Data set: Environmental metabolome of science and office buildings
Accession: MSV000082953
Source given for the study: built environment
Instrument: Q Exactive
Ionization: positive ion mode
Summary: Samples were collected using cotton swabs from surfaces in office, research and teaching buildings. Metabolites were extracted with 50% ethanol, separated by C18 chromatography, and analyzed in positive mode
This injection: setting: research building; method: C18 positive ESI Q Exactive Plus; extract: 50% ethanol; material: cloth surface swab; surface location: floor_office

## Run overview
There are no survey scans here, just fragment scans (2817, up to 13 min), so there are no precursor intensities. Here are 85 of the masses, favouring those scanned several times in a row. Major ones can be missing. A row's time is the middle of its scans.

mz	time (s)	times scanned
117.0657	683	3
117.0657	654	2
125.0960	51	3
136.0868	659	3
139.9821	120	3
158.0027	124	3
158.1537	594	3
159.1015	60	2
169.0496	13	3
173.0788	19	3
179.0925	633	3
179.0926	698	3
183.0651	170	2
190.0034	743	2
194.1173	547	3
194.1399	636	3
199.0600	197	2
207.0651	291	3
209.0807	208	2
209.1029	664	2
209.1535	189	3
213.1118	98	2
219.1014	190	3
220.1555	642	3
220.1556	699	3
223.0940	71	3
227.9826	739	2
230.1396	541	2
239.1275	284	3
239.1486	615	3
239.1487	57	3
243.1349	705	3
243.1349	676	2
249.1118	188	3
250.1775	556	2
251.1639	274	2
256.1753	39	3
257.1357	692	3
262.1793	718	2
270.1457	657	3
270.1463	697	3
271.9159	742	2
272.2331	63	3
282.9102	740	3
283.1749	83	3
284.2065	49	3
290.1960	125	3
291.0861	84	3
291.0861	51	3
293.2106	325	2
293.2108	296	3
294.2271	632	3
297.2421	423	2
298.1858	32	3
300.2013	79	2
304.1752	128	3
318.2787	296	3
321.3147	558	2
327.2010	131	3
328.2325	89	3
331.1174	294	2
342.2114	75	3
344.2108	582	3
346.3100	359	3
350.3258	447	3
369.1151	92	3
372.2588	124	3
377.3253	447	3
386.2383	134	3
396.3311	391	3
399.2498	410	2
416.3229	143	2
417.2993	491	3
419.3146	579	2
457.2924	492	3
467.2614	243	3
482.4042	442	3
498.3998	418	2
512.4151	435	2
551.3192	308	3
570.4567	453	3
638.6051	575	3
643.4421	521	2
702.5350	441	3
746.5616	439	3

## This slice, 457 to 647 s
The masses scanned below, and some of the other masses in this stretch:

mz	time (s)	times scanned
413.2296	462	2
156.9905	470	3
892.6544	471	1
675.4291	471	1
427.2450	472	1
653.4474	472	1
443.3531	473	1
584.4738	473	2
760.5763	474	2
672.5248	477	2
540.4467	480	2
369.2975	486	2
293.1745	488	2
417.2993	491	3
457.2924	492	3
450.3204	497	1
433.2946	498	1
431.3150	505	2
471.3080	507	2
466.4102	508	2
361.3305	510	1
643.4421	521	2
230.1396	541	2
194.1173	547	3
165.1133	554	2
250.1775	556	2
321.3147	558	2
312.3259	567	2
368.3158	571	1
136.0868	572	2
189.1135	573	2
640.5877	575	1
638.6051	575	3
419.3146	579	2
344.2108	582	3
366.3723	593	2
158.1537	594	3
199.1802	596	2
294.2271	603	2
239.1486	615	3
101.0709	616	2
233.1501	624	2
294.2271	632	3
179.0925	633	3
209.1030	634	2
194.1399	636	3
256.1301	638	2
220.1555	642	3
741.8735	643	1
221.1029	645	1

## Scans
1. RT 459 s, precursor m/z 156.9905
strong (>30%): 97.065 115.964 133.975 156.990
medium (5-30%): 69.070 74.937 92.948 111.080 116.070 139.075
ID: Likely inorganic or metal-containing ion. This scan alone may not settle the call.

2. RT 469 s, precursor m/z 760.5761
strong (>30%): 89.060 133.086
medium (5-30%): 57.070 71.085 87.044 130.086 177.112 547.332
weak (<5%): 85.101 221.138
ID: C38H82NO13+; most likely C38H78O13 as [M+NH4]+. No structure assigned. Likely class: Organooxygen compounds.
Peaks: 547.332 C24H51O13+; 221.138 C10H21O5+; 177.112 C8H17O4+; 133.086 C6H13O3+; 89.060 C4H9O2+; 87.044 C4H7O2+; 85.101 C6H13+; 71.085 C5H11+; 57.070 C4H9+
Structure candidates for C38H78O13 [M+NH4]+, most likely first: CCCCCCCCCCCCCCOCCOCCOCCOCCOCCOCCOCCOCCOCCOCCOCCOCCO, p=0.36; CCCCCCCCCCCCC(C)OCCOCCOCCOCCOCCOCCOCCOCCOCCOCCOCCOCCO (in silico), p=0.03; other, p=0.61

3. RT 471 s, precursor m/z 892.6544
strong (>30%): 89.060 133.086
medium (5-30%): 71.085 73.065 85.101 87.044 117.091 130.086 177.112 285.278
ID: Tentatively CCCCCCCCCCCCCCOCCOCCOCCOCCOCCOCCOCCOCCOCCOCCOCCOCCOCCOCCOCCO or a related isomer (C44H90O16, [M+NH4]+).
Peaks: 285.278 C18H37O2+; 177.112 C8H17O4+; 133.086 C6H13O3+; 117.091 C6H13O2+; 89.060 C4H9O2+; 87.044 C4H7O2+; 85.101 C6H13+; 73.065 C4H9O+; 71.085 C5H11+
Structure candidates for C44H90O16 [M+NH4]+, most likely first: CCCCCCCCCCCCCCOCCOCCOCCOCCOCCOCCOCCOCCOCCOCCOCCOCCOCCOCCOCCO, p=0.33; other, p=0.67

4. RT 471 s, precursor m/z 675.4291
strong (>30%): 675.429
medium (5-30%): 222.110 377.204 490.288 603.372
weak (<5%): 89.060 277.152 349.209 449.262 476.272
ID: C34H60N4NaO8+; most likely C34H60N4O8 as [M+Na]+. No structure assigned. Likely class: Peptidomimetics. This scan alone may not settle the call.
Peaks: 675.429 C34H60N4NaO8+ (precursor); 603.372 C30H52N4NaO7+ loss of C4H8O; 490.288 C24H41N3NaO6+; 476.272 C23H39N3NaO6+; 449.262 C22H38N2NaO6+; 277.152 C13H22N2NaO3+; 222.110 C10H17NNaO3+
Structure candidates for C34H60N4O8 [M+Na]+, most likely first: CC(C)CC1NC(=O)C(C(C)C)NC(=O)C(C(C)C)OC(=O)C(CC(C)C)N(C)C(=O)C(C(C)C)NC(=O)C(CC(C)C)OC1=O, p=0.05; Sporidesmolide II, CCC(C)C1N=C(O)C(C(C)C)OC(=O)C(CC(C)C)N(C)C(=O)C(C(C)C)N=C(O)C(C(C)C)OC(=O)C(CC(C)C)N=C1O, p=0.04; CC(C)CC1C(=O)OC(C(C)C)C(=O)NC(C(C)C)C(=O)N(C)C(CC(C)C)C(=O)OC(C(C)C)C(=O)NC(C(C)C)C(=O)N1C (in silico), p=0.03; other, p=0.88

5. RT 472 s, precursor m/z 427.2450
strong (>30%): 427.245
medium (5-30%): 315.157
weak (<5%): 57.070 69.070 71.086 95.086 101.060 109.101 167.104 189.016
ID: C24H36NaO5+; most likely C24H36O5 as [M+Na]+. No structure assigned. Likely class: Benzene and substituted derivatives. This scan alone may not settle the call.
Peaks: 427.245 C24H36NaO5+ (precursor); 315.157 C17H24NaO4+; 189.016 C8H6NaO4+; 167.104 C8H16NaO2+; 109.101 C8H13+; 101.060 C5H9O2+; 95.086 C7H11+; 71.086 C5H11+; 69.070 C5H9+; 57.070 C4H9+
Structure candidates for C24H36O5 [M+Na]+, most likely first: CCCCC(CC)COC(=O)c1ccccc1C(=O)OCC(CC)CCC(C)=O (in silico), p=0.08; 2-O-octanoyl 1-O-octyl benzene-1,2-dicarboxylate, CCCCCCCCOC(=O)c1ccccc1C(=O)OC(=O)CCCCCCC, p=0.04; other, p=0.88

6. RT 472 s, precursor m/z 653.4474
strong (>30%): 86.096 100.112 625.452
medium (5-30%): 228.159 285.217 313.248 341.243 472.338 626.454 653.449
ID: Comes out with scan 4, and together they fit one molecule, C34H60N4O8, as [M+Na]+ there and [M+H]+ here. Tentatively Sporidesmolide II, CCC(C)C1N=C(O)C(C(C)C)OC(=O)C(CC(C)C)N(C)C(=O)C(C(C)C)N=C(O)C(C(C)C)OC(=O)C(CC(C)C)N=C1O or a related isomer (C34H60N4O8, [M+H]+). Likely class: Peptidomimetics.
Peaks: 653.449 C34H61N4O8+ (precursor); 625.452 C33H61N4O7+ loss of CO; 472.338 C24H46N3O6+; 341.243 C18H33N2O4+; 313.248 C17H33N2O3+; 285.217 C15H29N2O3+; 228.159 C12H22NO3+; 100.112 C6H14N+; 86.096 C5H12N+

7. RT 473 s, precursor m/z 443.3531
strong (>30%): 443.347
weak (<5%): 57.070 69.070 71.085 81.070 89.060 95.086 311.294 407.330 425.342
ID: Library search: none. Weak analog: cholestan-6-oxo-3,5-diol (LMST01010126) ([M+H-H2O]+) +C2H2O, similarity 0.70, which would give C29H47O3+. No formula scored well. Losses from the precursor: H2O to 425.342. Small ions: 95.086 C7H11+, 89.060 C4H9O2+, 81.070 C6H9+, 71.085 C5H11+, 69.070 C5H9+, 57.070 C4H9+. Commonly read as 89.060 (polyethylene glycol unit), though other structures fit.

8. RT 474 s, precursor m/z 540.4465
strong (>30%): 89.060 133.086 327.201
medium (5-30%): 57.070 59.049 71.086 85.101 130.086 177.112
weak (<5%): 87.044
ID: Tentatively CCCCCCCCCCCCCCOCCOCCOCCOCCOCCOCCOCCO or a related isomer (C28H58O8, [M+NH4]+). Likely class: Organooxygen compounds.
Peaks: 327.201 C14H31O8+; 85.101 C6H13+; 71.086 C5H11+; 59.049 C3H7O+; 57.070 C4H9+

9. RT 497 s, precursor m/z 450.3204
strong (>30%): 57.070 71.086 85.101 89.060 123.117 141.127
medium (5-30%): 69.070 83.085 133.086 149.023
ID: The ion is C26H44NO5+.
Peaks: 149.023 C8H5O3+; 141.127 C9H17O+; 123.117 C9H15+; 85.101 C6H13+; 83.085 C6H11+; 71.086 C5H11+; 69.070 C5H9+; 57.070 C4H9+

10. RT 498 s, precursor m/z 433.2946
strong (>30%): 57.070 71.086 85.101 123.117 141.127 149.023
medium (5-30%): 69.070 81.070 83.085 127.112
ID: The ion is C26H41O5+. Likely class: Benzene and substituted derivatives.
Peaks: 149.023 C8H5O3+; 141.127 C9H17O+; 127.112 C8H15O+; 123.117 C9H15+; 85.101 C6H13+; 83.085 C6H11+; 81.070 C6H9+; 71.086 C5H11+; 69.070 C5H9+; 57.070 C4H9+

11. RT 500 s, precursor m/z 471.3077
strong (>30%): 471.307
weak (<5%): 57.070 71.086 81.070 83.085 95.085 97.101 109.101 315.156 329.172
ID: C27H44NaO5+; most likely C27H44O5 as [M+Na]+. No structure assigned.
Peaks: 471.307 C27H44NaO5+ (precursor); 329.172 C18H26NaO4+; 315.156 C17H24NaO4+; 109.101 C8H13+; 97.101 C7H13+; 95.085 C7H11+; 83.085 C6H11+; 81.070 C6H9+; 71.086 C5H11+; 57.070 C4H9+

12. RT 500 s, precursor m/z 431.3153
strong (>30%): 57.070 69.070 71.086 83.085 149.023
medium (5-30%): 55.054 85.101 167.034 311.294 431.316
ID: The ion is C27H43O4+. Likely class: Benzene and substituted derivatives.
Peaks: 431.316 C27H43O4+ (precursor); 311.294 C20H39O2+; 167.034 C8H7O4+; 149.023 C8H5O3+; 85.101 C6H13+; 83.085 C6H11+; 71.086 C5H11+; 69.070 C5H9+; 57.070 C4H9+; 55.054 C4H7+

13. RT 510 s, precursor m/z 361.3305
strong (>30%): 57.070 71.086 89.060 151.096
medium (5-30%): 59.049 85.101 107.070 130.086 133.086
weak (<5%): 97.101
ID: The ion is C21H45O4+. Likely class: Organooxygen compounds.
Peaks: 151.096 C6H15O4+; 107.070 C4H11O3+; 97.101 C7H13+; 85.101 C6H13+; 71.086 C5H11+; 59.049 C3H7O+; 57.070 C4H9+

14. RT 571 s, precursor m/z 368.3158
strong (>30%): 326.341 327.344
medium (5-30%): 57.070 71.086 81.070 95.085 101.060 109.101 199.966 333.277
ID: The ion is C22H42NO3+.

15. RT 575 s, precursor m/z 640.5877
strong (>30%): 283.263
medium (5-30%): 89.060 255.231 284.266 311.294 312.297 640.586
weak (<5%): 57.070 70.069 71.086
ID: Tentative composition C39H78NO5+.
Peaks: 640.586 C39H78NO5+ (precursor); 311.294 C20H39O2+; 283.263 C18H35O2+; 255.231 C16H31O2+; 71.086 C5H11+

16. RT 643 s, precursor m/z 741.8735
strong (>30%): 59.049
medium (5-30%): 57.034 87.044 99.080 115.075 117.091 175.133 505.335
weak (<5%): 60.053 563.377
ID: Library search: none. No formula scored well. Small ions: 117.091 C6H13O2+, 115.075 C6H11O2+, 99.080 C6H11O+, 87.044 C4H7O2+, 59.049 C3H7O+, 57.034 C3H5O+.

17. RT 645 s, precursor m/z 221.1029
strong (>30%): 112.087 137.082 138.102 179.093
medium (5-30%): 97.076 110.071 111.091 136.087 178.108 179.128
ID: Tentative composition C10H13N4O2+.
Peaks: 179.093 C8H11N4O+ loss of C2H2O; 138.102 C7H12N3+ loss of C3HNO2; 137.082 C6H9N4+ loss of C4H4O2; 136.087 C7H10N3+ loss of C3H3NO2; 112.087 C5H10N3+; 111.091 C6H11N2+; 110.071 C5H8N3+; 97.076 C5H9N2+

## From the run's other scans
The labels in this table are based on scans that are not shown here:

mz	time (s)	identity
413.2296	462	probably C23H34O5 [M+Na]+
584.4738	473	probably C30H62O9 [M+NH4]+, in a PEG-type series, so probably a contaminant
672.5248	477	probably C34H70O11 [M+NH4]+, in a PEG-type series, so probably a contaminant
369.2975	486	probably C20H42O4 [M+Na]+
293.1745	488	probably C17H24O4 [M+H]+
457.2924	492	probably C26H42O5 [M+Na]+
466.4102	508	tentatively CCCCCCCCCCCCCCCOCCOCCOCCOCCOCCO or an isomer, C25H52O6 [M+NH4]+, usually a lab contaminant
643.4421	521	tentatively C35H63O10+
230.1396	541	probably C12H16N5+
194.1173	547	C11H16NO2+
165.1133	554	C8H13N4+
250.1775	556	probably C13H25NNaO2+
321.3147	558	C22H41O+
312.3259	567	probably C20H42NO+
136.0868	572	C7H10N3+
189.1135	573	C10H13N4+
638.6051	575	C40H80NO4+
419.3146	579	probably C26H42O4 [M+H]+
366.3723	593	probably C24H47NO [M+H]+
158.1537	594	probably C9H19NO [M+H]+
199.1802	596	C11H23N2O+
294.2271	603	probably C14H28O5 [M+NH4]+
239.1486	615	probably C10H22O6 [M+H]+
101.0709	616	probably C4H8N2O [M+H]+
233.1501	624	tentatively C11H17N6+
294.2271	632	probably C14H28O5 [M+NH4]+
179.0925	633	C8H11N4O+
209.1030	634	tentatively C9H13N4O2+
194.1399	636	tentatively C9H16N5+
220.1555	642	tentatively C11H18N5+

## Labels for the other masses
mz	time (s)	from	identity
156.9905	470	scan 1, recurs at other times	probably an inorganic or metal-containing ion (perhaps background, or a peak's tail)
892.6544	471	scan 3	tentatively CCCCCCCCCCCCCCOCCOCCOCCOCCOCCOCCOCCOCCOCCOCCOCCOCCOCCOCCOCCO or an isomer, C44H90O16 [M+NH4]+, usually a lab contaminant
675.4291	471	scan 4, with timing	probably [M+Na]+ of the molecule that gives 653.4474 (tentatively Sporidesmolide II or an isomer)
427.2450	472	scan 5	probably C24H36O5 [M+Na]+
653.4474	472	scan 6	tentatively Sporidesmolide II or an isomer, C34H60N4O8 [M+H]+
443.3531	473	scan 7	unknown
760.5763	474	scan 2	probably C38H78O13 [M+NH4]+, in a PEG-type series, so probably a contaminant
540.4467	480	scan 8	tentatively CCCCCCCCCCCCCCOCCOCCOCCOCCOCCOCCOCCO or an isomer, C28H58O8 [M+NH4]+, usually a lab contaminant
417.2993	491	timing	probably [M+H-H2O]+ of the molecule that gives 457.2924 (C26H42O5)
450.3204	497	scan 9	C26H44NO5+
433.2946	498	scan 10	C26H41O5+
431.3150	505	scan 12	C27H43O4+
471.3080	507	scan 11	probably C27H44O5 [M+Na]+
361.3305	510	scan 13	C21H45O4+
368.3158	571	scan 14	probably C22H42NO3+
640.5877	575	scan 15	tentatively C39H78NO5+
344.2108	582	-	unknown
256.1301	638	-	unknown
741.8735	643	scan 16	unknown
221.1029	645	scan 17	tentatively C10H13N4O2+

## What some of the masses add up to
- At 472 s, 2 masses probably come from one molecule, tentatively Sporidesmolide II or an isomer (C34H60N4O8): 653.4474 [M+H]+ and 675.4291 [M+Na]+.
- At 492 s, 2 masses probably come from one molecule, C26H42O5: 457.2924 [M+Na]+ and 417.2993 [M+H-H2O]+.